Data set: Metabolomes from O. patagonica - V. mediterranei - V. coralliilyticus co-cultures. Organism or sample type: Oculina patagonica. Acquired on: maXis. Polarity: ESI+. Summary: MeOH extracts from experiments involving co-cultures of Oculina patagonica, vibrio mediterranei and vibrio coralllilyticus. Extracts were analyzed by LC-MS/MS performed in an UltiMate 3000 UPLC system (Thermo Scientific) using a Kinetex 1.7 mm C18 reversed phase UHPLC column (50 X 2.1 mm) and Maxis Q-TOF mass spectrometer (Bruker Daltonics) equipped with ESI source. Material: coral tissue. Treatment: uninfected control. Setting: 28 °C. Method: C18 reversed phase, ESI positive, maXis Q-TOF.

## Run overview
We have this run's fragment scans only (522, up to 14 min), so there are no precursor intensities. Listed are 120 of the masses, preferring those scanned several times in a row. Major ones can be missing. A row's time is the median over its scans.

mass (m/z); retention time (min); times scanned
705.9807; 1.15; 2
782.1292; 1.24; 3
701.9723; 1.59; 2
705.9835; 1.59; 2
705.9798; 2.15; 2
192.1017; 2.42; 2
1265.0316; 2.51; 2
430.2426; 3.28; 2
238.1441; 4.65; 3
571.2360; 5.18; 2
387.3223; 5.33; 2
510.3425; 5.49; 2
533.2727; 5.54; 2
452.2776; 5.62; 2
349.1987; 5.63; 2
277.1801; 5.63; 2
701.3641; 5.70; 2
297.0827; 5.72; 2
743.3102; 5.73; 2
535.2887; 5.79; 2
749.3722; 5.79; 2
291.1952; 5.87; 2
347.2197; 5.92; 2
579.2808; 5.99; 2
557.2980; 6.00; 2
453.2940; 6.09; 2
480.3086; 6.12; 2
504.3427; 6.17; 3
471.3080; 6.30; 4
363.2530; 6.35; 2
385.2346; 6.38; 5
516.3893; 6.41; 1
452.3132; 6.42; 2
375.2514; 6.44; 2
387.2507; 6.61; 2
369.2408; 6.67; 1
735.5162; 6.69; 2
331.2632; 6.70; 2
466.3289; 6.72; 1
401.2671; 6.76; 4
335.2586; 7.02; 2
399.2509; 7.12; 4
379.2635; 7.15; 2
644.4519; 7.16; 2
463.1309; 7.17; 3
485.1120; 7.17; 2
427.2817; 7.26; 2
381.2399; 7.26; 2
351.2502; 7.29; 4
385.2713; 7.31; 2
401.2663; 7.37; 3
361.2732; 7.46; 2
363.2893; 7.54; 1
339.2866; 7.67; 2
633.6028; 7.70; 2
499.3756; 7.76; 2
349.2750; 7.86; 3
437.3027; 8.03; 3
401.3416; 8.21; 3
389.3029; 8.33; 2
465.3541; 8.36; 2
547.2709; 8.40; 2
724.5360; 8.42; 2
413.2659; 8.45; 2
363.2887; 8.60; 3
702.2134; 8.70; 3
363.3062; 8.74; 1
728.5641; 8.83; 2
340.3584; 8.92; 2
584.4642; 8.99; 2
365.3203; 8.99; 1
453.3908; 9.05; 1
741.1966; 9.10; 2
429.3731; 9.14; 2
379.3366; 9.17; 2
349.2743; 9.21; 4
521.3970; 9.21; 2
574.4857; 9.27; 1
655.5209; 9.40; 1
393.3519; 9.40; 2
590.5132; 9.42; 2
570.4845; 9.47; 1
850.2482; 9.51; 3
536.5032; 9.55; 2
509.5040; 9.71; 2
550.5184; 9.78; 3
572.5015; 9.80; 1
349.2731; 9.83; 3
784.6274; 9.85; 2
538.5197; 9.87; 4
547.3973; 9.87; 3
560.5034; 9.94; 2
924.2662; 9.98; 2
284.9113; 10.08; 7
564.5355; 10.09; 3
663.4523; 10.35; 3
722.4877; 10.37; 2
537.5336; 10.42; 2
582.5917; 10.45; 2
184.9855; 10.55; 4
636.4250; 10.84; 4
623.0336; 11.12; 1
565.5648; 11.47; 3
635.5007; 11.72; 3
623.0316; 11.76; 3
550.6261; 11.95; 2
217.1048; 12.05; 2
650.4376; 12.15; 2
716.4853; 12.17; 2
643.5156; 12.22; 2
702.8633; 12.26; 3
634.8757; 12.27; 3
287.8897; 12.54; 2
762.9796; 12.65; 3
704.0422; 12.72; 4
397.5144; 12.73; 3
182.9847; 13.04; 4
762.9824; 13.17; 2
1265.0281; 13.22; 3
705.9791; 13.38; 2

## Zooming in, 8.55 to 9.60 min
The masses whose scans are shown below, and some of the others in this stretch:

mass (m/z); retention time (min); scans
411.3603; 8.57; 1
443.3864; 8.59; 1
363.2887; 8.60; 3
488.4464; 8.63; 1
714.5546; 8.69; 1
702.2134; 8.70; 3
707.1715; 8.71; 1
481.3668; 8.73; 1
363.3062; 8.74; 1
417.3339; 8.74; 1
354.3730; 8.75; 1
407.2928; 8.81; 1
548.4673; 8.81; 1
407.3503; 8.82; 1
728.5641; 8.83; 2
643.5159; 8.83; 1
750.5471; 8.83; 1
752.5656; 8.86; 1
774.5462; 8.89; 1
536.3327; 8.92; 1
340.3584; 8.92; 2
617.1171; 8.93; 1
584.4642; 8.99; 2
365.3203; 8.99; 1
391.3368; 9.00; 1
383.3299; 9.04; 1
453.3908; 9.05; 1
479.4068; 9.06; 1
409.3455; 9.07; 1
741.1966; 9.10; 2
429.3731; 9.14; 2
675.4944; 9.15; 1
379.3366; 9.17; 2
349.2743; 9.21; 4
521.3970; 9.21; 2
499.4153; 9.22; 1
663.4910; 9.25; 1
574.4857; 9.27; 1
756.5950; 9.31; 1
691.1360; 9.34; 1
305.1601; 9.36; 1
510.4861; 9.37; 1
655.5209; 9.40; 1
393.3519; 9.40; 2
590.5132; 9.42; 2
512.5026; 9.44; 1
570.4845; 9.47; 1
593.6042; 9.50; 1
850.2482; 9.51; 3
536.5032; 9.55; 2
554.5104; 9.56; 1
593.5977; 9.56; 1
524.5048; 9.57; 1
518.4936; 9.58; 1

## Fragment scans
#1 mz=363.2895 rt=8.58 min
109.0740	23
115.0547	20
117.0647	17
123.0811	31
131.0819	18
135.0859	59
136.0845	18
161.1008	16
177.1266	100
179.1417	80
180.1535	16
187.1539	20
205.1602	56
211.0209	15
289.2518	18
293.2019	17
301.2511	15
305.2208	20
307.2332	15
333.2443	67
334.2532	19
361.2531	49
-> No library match. Formula candidates: C23H39O3+ 0.66. Under C23H39O3+: assigned ions: 333.2443 C21H33O3+, 301.2511 C21H33O+, 289.2518 C20H33O+, 205.1602 C14H21O+, 179.1417 C12H19O+, 177.1266 C12H17O+, 123.0811 C8H11O+, 115.0547 C9H7+.

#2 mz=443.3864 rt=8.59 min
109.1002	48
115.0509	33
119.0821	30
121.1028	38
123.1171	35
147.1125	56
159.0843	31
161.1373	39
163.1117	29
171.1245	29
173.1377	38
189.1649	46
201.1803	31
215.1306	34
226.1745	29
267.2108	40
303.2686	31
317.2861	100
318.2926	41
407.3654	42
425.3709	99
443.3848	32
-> Tentative composition C30H51O2+. Some main peaks are unassigned, so the spectrum may be mixed.

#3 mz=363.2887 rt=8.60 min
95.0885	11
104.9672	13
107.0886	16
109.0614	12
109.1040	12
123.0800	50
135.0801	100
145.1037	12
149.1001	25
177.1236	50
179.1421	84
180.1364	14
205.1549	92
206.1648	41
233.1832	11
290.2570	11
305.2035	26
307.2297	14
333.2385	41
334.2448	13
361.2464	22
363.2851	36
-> Tentative composition C23H39O3+. Some main peaks are unassigned, so the spectrum may be mixed.

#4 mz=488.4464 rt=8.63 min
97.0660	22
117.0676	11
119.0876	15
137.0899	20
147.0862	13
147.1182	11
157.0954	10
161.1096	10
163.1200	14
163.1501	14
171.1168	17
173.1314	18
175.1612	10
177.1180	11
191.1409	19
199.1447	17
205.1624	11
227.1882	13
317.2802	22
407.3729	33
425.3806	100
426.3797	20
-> Tentative composition C32H58NO2+. Some main peaks are unassigned, so the spectrum may be mixed.

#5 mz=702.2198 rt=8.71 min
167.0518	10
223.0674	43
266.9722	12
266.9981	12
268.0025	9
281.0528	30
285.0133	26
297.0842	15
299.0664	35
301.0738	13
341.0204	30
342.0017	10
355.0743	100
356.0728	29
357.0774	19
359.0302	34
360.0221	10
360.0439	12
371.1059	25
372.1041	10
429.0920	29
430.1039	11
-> Reads as siloxane background ion. A better scan would help confirm this. Confidence 0.93.

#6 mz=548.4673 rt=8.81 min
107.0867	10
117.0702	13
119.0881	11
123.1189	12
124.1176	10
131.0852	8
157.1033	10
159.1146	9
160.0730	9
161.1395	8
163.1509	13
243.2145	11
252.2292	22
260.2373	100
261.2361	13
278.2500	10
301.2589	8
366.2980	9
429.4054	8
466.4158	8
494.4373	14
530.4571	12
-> The ion is C34H62NO4+. Confidence 0.92.
Peak formulas, by exact mass: 530.4571 C34H60NO3+ (H2O lost); 494.4373 C34H56NO+ (3 H2O lost); 366.2980 C22H40NO3+ (C12H22O lost); 278.2500 C18H32NO+; 260.2373 C18H30N+; 131.0852 C10H11+; 117.0702 C9H9+; 107.0867 C8H11+

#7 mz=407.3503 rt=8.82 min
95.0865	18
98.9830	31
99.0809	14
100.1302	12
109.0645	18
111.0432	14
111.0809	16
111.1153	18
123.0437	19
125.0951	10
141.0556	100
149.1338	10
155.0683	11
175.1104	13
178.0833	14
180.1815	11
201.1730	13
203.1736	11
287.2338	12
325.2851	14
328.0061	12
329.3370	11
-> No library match. Formula: undetermined. Low-mass fragments fit 149.1338 C11H17+, 95.0865 C7H11+.

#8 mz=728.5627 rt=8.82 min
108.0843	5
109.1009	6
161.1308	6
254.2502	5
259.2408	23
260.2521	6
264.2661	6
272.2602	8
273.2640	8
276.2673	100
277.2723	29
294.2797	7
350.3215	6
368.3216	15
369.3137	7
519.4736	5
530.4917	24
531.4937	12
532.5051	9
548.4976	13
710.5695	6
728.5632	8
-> [M+H]+ of HexCer 35:2;O3, C41H77NO9. Confidence 0.91.
Peak formulas, by exact mass: 728.5632 precursor; 532.5051 C35H66NO2+ (C6H12O7 lost); 530.4917 C35H64NO2+ (C6H14O7 lost); 519.4736 C34H63O3+; 369.3137 C26H41O+; 294.2797 C19H36NO+; 276.2673 C19H34N+; 272.2602 C16H34NO2+; 259.2408 C19H31+; 254.2502 C16H32NO+; 109.1009 C8H13+

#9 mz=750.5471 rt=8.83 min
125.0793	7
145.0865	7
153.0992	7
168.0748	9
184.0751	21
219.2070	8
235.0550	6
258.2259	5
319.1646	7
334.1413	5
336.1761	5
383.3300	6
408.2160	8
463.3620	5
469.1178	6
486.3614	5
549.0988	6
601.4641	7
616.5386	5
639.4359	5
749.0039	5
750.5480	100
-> Appears at about the same time as scan 8, and together they fit one molecule, C41H77NO9, as [M+H]+ there and [M+Na]+ here. Going by this scan only: Formula only (level 4): ion C43H77NO7P+; adduct uncertain.
Peak formulas, by exact mass: 750.5480 precursor; 639.4359 C36H64O7P+ (C7H13N lost); 486.3614 C30H48NO4+; 383.3300 C27H43O+; 336.1761 C25H22N+; 319.1646 C15H28O5P+; 184.0751 C12H10NO+; 145.0865 C7H13O3+

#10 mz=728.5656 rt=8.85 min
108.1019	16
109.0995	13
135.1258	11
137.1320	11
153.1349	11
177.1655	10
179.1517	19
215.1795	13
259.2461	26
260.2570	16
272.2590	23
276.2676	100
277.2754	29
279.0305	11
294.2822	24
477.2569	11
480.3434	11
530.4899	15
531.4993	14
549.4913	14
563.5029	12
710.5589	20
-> C41H78NO9+; most likely C41H77NO9 as [M+H]+. No structure assigned. Confidence 0.93.
Peak formulas, by exact mass: 710.5589 C41H76NO8+ (H2O lost); 563.5029 C36H67O4+ (C5H11NO5 lost); 531.4993 C32H67O5+ (C9H11NO4 lost); 276.2676 C19H34N+; 272.2590 C16H34NO2+; 260.2570 C15H34NO2+; 215.1795 C16H23+; 137.1320 C10H17+

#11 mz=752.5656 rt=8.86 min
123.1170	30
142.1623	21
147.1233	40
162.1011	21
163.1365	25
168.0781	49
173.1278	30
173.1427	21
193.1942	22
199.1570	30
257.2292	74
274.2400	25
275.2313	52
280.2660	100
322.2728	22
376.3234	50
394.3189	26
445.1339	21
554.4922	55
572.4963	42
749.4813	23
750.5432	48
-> Probably HexCer 37:4;O3, C43H77NO9, as [M+H]+. A better scan would help confirm this. Confidence 0.85.
Peak formulas, by exact mass: 554.4922 C37H64NO2+ (C6H14O7 lost); 394.3189 C20H44NO6+; 376.3234 C24H42NO2+; 322.2728 C20H36NO2+; 280.2660 C18H34NO+; 274.2400 C15H32NO3+; 193.1942 C14H25+; 123.1170 C9H15+

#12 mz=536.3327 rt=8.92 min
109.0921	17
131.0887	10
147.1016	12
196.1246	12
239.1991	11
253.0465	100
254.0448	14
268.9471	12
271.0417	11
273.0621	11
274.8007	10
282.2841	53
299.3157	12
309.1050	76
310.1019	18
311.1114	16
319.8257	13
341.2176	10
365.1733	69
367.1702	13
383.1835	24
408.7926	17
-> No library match. Formula candidates: C24H52NNaO8P+ 0.09.

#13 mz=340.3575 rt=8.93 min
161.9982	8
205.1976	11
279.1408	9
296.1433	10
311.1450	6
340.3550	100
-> Tentative composition C22H46NO+. A better scan would help confirm this.

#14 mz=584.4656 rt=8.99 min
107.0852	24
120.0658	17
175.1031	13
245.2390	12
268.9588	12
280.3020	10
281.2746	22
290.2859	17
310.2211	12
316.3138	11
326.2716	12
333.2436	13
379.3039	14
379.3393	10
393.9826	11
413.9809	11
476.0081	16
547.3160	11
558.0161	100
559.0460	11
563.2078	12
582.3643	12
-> Tentative composition C35H63NNaO4+. This ion alone may not settle the call. Some main peaks are unassigned, so the spectrum may be mixed.

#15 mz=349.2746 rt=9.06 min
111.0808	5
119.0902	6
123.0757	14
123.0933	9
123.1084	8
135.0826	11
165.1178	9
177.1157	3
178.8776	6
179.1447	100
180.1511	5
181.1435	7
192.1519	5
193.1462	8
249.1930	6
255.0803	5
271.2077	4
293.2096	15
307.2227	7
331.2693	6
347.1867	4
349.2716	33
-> Tentative composition C22H37O3+. A better scan would help confirm this. Confidence 0.88.
Peak formulas, by exact mass: 349.2716 precursor; 293.2096 C18H29O3+ (C4H8 lost); 179.1447 C12H19O+ (C10H18O2 lost); 111.0808 C7H11O+
Possible structures (probability): 6% CCCC=Cc1oc(CCCCCCCCCCC(=O)O)c(C)c1C as [M+H]+; 5% 12,15-Epoxy-13,14-dimethyleicosa-10,12,14-trienoic acid, CCCCCc1oc(C=CCCCCCCCCC(=O)O)c(C)c1C as [M+H]+; 3% Amphidinin A, C=C(C)CC=CC1OC(C)(CC(=C)C(C)CC(O)CC(O)CO)CC1C as [M+H-H2O]+; 86% other

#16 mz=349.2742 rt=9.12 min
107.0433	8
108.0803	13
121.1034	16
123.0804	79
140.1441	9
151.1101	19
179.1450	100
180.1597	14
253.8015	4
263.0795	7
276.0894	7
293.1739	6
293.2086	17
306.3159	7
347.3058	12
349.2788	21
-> The ion is C22H37O3+. A better scan would help confirm this. Some main peaks are unassigned, so the spectrum may be mixed.

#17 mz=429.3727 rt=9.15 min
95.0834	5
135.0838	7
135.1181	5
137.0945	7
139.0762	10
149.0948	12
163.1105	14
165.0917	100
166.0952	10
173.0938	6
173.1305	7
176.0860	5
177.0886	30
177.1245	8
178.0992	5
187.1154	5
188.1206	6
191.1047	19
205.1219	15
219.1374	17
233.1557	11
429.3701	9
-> The ion is C29H49O2+. Confidence 0.99.
Peak formulas, by exact mass: 429.3701 precursor; 233.1557 C15H21O2+ (C14H28 lost); 219.1374 C14H19O2+; 205.1219 C13H17O2+; 165.0917 C10H13O2+; 163.1105 C11H15O+; 139.0762 C8H11O2+; 135.1181 C10H15+

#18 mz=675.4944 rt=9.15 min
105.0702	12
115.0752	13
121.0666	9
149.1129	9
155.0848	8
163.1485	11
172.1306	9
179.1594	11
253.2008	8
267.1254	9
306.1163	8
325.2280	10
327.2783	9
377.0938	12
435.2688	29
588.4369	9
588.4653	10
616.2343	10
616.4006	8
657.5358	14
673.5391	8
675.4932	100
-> Tentative composition C37H68N2NaO7+. This ion alone may not settle the call. Confidence 0.68.
Peak formulas, by exact mass: 675.4932 precursor; 435.2688 C23H40NaO6+; 163.1485 C12H19+; 155.0848 C12H11+; 115.0752 C6H11O2+; 105.0702 C8H9+

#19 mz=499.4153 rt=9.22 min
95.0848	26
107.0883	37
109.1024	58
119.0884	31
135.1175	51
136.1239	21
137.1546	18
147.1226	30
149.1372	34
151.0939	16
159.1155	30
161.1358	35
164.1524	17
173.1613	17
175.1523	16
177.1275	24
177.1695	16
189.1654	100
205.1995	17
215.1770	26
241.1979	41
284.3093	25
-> Tentative composition C33H55O3+. Some main peaks are unassigned, so the spectrum may be mixed.

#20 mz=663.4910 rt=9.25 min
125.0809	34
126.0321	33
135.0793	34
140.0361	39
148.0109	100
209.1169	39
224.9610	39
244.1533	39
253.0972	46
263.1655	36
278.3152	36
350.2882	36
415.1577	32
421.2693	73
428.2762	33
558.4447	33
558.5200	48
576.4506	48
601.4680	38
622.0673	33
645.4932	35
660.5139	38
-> Tentative composition C36H68N2NaO7+. This ion alone may not settle the call. Confidence 0.73.
Peak formulas, by exact mass: 421.2693 C21H38N2NaO5+; 350.2882 C18H40NO5+; 263.1655 C16H23O3+; 209.1169 C12H17O3+

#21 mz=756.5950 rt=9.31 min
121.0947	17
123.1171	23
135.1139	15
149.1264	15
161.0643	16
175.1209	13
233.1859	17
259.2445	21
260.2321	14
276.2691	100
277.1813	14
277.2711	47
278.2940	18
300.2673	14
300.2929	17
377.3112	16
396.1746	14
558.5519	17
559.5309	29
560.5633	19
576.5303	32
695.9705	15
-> Tentative composition C43H82NO9+.

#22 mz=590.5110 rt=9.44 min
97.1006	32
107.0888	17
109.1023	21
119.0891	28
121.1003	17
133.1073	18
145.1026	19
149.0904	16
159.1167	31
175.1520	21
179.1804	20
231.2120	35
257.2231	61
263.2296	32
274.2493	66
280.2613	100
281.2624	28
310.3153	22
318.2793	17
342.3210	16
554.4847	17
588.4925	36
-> Tentative composition C37H68NO4+. A better scan would help confirm this.

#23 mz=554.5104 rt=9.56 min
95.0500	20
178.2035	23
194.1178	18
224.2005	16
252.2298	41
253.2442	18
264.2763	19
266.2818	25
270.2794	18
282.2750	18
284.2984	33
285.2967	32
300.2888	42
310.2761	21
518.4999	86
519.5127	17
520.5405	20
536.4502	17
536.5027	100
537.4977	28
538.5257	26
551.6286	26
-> Probably Cer 34:1;O3, C34H67NO4, as [M+H]+. Some main peaks are unassigned, so the spectrum may be mixed.

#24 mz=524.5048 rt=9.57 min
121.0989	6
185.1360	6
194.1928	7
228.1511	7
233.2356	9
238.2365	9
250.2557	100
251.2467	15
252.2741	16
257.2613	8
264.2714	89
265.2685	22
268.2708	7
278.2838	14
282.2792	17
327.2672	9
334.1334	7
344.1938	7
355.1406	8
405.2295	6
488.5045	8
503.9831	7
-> Lipid: Cer 33:1;O2 (C33H65NO3, [M+H]+).
Peak formulas, by exact mass: 282.2792 C18H36NO+; 278.2838 C19H36N+

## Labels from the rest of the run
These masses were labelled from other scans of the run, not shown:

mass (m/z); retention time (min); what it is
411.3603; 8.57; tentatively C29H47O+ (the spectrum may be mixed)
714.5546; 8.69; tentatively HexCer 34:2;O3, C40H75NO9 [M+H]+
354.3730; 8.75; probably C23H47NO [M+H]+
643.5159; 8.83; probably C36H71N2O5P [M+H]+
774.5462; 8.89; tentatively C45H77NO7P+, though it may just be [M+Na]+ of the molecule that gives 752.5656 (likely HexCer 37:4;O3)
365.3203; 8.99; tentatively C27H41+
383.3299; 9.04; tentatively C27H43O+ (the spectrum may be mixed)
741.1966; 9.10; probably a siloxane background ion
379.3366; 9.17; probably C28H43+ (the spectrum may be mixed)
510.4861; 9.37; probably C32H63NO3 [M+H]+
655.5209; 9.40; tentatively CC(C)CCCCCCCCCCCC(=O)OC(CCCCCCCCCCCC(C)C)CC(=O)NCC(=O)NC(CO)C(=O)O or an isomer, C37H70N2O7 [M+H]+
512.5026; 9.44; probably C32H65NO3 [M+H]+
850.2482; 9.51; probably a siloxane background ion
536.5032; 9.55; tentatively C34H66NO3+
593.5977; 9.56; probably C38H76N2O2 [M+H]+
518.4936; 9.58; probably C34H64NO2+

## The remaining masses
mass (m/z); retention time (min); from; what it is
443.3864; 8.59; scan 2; tentatively C30H51O2+ (the spectrum may be mixed)
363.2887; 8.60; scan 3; tentatively C23H39O3+ (the spectrum may be mixed)
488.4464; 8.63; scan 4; tentatively C32H58NO2+ (the spectrum may be mixed)
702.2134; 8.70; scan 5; probably a siloxane background ion
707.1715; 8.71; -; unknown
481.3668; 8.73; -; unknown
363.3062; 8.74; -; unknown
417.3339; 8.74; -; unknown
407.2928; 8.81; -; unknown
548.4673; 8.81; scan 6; C34H62NO4+
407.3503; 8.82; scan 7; unknown
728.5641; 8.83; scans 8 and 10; HexCer 35:2;O3, C41H77NO9 [M+H]+
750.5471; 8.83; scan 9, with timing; C43H77NO7P+, though it may just be [M+Na]+ of the molecule that gives 728.5641 (HexCer 35:2;O3)
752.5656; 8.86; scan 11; likely HexCer 37:4;O3, C43H77NO9 [M+H]+
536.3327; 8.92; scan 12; unknown
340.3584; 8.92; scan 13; tentatively C22H46NO+
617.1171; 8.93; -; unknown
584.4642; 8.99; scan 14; tentatively C35H63NNaO4+ (the spectrum may be mixed)
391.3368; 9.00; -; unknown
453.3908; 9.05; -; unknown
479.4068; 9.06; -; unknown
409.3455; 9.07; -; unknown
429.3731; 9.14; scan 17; C29H49O2+
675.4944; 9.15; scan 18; tentatively C37H68N2NaO7+
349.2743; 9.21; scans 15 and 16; tentatively C22H37O3+
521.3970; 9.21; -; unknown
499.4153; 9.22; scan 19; tentatively C33H55O3+ (the spectrum may be mixed)
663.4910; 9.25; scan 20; tentatively C36H68N2NaO7+
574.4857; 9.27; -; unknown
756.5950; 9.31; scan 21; tentatively C43H82NO9+
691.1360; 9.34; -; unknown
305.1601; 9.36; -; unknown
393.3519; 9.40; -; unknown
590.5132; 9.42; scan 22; tentatively C37H68NO4+
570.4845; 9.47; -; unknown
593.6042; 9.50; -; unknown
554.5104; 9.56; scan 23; likely Cer 34:1;O3, C34H67NO4 [M+H]+ (the spectrum may be mixed)
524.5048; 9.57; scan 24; Cer 33:1;O2, C33H65NO3 [M+H]+